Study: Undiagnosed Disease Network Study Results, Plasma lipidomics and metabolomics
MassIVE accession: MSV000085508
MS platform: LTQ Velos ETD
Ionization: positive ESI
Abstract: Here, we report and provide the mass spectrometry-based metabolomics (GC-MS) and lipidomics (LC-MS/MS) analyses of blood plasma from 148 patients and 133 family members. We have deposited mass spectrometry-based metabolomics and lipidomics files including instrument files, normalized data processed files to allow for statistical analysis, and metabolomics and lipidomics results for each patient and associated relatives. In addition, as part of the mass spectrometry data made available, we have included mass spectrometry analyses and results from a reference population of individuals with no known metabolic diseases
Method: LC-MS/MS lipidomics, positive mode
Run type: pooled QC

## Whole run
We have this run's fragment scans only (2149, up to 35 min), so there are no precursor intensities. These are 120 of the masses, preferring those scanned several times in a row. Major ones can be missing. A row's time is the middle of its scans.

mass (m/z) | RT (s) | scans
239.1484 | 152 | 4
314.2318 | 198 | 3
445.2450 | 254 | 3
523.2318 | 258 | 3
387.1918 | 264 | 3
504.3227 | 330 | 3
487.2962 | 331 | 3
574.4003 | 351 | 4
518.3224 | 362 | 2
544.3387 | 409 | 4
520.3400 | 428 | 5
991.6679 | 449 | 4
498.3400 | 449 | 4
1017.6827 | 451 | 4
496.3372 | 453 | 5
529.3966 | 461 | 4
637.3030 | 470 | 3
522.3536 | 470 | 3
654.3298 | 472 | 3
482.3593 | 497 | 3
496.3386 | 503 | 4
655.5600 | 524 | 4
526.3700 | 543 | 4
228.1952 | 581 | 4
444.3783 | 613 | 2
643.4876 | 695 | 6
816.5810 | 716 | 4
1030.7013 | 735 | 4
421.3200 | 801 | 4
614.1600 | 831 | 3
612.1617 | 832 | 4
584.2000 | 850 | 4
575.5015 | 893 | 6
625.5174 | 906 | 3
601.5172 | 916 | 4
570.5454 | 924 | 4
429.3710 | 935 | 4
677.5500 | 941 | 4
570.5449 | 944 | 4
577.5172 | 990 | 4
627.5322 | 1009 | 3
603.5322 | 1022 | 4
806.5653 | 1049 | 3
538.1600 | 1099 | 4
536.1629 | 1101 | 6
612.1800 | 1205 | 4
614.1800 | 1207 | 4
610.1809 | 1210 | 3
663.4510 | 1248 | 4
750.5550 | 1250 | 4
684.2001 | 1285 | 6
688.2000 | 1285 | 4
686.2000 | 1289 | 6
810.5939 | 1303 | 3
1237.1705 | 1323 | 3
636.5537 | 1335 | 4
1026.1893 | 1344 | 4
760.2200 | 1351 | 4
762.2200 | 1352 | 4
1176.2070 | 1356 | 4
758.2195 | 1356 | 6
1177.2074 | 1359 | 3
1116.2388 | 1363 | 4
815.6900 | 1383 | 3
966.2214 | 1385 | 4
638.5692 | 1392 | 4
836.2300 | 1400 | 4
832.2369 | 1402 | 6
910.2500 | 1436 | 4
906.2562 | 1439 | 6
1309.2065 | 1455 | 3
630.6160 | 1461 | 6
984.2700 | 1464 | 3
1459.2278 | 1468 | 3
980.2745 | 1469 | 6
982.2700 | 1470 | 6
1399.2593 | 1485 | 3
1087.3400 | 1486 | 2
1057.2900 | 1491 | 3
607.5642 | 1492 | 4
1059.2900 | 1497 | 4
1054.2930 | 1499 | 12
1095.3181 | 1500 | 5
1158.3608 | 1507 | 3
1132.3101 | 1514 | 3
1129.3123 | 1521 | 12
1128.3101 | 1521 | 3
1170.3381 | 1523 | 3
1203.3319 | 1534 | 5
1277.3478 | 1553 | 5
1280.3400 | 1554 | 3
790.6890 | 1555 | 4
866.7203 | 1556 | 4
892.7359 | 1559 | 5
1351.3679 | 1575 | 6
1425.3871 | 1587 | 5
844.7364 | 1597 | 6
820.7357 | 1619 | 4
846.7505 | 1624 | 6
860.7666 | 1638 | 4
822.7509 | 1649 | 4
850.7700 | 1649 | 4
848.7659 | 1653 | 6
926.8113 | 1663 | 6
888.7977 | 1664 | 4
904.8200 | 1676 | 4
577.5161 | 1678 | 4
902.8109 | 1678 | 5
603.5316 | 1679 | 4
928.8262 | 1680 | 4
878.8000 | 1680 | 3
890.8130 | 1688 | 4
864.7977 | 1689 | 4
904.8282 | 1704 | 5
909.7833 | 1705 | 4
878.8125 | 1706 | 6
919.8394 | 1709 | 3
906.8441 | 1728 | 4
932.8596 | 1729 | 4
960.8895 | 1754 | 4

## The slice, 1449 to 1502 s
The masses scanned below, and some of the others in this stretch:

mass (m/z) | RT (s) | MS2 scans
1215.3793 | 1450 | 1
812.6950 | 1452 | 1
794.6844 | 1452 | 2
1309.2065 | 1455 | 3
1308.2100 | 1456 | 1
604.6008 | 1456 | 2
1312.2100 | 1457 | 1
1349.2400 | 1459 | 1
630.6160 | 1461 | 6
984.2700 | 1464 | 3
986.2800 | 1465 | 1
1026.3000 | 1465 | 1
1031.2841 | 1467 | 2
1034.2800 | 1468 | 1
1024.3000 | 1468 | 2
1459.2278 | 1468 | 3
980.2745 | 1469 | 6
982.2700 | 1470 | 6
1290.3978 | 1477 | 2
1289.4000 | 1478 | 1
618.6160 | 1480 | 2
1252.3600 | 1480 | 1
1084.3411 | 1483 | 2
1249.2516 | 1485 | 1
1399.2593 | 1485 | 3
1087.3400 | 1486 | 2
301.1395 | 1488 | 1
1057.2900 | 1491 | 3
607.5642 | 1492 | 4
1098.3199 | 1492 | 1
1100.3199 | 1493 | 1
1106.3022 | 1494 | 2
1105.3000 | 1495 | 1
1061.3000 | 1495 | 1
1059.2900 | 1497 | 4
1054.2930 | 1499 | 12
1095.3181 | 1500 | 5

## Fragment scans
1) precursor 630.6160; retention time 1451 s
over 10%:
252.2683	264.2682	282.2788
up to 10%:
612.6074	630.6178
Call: A weak lead: Cer 42:2;O2, C42H81NO3, [M+H-H2O]+. Estimated probability 0.67.

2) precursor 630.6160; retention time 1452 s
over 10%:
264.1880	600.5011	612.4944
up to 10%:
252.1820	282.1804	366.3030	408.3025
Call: Composition C42H80NO2+; not identified further. This scan alone may not settle the call. Much of the strong signal is not assigned to this ion.

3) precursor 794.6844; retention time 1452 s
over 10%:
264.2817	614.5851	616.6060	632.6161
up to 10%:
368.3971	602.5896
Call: Likely formula C48H93NO8 ([M+H-H2O]+, ion C48H92NO7+). Estimated probability 0.92. Class: Sphingolipids. This scan alone may not settle the call.

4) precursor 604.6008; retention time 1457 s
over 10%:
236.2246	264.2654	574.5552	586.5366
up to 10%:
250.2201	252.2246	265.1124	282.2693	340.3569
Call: Tentative composition C40H78NO2+. Much of the strong signal is not assigned to this ion.

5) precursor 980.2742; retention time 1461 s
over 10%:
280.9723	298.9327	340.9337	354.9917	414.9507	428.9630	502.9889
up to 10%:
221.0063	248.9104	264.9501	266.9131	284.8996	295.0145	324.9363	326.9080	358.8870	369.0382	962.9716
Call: Likely siloxane background ion. This scan alone may not settle the call. Estimated probability 0.93.

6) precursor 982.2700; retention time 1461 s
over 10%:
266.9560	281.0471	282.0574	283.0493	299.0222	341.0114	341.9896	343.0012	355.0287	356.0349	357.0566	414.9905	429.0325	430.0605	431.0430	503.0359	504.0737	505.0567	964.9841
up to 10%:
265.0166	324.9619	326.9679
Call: Likely siloxane background ion. This scan alone may not settle the call. Estimated probability 0.93.

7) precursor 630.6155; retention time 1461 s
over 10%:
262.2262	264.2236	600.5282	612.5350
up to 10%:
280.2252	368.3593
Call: Likely inorganic or metal-containing ion. Estimated probability 0.80.

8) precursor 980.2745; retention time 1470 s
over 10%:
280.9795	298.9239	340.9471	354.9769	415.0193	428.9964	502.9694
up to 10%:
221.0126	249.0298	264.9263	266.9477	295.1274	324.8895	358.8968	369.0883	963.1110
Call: Likely siloxane background ion. This scan alone may not settle the call. Estimated probability 0.93.

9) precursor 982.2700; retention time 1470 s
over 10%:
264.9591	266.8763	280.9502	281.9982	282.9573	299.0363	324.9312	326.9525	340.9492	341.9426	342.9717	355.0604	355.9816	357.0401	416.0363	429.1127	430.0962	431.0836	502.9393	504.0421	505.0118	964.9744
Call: Likely siloxane background ion. This scan alone may not settle the call. Estimated probability 0.93.

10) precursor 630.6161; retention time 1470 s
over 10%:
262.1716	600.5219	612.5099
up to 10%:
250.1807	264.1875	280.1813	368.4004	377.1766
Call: Composition C42H80NO2+; not identified further. This scan alone may not settle the call. Much of the strong signal is not assigned to this ion.

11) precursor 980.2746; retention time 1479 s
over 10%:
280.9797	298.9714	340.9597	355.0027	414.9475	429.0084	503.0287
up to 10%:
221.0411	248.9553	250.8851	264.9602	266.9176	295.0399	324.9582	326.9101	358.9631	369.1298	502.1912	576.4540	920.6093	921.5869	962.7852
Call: Likely siloxane background ion. This scan alone may not settle the call. Estimated probability 0.93.

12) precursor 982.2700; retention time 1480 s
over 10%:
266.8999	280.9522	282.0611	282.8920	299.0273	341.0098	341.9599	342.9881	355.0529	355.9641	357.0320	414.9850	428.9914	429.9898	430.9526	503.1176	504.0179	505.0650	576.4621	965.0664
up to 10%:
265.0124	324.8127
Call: Likely siloxane background ion. This scan alone may not settle the call. Estimated probability 0.93.

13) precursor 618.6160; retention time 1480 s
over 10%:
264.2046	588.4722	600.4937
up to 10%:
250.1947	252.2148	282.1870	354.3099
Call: Composition C41H80NO2+; not identified further. This scan alone may not settle the call. Much of the strong signal is not assigned to this ion.

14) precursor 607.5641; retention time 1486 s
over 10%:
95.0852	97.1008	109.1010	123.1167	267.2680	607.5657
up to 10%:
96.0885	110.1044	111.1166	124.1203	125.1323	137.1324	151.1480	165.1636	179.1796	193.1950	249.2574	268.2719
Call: Composition C39H75O4+; not identified further. Estimated probability 1.00. Class: Glycerolipids.

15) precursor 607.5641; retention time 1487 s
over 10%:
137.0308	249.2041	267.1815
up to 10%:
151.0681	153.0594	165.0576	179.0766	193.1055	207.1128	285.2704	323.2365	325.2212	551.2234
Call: Composition C39H75O4+; not identified further. This scan alone may not settle the call.

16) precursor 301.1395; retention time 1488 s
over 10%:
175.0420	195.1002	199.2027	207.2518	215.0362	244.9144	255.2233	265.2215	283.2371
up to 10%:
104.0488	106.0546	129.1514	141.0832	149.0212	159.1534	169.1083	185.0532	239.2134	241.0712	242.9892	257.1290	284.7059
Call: Composition C16H22NaO4+; not identified further. Another ion of the same compound would help confirm this. Much of the strong signal is not assigned to this ion.

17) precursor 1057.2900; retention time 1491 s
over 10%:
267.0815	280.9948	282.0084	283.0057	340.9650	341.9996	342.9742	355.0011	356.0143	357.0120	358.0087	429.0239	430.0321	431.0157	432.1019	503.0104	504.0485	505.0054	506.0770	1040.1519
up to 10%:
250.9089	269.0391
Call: Likely siloxane background ion. This scan alone may not settle the call. Estimated probability 0.93.

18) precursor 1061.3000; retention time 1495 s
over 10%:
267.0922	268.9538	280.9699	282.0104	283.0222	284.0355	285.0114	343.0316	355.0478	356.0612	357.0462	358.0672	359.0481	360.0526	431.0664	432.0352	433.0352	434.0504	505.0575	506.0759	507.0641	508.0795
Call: Likely siloxane background ion. This scan alone may not settle the call. Estimated probability 0.93.

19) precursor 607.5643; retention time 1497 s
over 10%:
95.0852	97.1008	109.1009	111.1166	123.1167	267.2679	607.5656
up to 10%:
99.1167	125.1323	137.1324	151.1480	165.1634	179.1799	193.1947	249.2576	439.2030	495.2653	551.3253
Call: Composition C39H75O4+; not identified further. Estimated probability 1.00. Class: Glycerolipids.

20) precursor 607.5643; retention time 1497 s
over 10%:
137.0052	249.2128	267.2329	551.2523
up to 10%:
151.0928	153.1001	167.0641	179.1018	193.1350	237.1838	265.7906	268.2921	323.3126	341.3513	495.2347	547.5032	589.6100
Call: Composition C39H75O4+; not identified further. Estimated probability 0.98. Class: Glycerolipids. This scan alone may not settle the call.

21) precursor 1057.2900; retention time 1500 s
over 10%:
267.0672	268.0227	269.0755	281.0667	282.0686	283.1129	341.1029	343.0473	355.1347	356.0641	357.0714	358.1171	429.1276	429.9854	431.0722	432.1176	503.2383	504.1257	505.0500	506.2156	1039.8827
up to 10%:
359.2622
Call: Likely siloxane background ion. This scan alone may not settle the call. Estimated probability 0.93.

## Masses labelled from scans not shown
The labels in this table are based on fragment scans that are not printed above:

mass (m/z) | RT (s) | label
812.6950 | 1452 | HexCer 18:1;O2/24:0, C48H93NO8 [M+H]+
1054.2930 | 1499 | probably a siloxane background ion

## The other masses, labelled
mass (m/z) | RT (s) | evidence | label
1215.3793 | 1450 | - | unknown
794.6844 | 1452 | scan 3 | probably C48H93NO8 [M+H-H2O]+
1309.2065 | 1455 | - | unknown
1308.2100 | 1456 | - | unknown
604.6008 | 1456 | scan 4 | tentatively C40H78NO2+ (the spectrum may be mixed)
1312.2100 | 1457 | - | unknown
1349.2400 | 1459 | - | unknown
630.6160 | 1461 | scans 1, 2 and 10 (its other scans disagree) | tentatively Cer 42:2;O2, C42H81NO3 [M+H-H2O]+
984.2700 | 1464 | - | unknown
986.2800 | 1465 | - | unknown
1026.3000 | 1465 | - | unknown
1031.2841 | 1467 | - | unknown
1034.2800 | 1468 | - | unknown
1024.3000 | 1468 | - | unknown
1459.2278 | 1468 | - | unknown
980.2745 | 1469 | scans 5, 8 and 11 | probably a siloxane background ion
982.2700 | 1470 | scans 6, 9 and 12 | probably a siloxane background ion
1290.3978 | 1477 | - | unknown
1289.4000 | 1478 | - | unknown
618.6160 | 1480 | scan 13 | probably C41H80NO2+ (the spectrum may be mixed)
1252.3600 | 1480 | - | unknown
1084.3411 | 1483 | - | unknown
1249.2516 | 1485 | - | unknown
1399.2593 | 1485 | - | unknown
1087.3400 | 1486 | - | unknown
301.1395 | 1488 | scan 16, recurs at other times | probably C16H22NaO4+ (the spectrum may be mixed) (perhaps background, or a peak's tail)
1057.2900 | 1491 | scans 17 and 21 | probably a siloxane background ion
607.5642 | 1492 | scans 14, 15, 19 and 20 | C39H75O4+
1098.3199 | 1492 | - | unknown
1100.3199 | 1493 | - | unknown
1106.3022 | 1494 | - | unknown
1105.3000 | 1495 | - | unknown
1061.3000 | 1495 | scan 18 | probably a siloxane background ion
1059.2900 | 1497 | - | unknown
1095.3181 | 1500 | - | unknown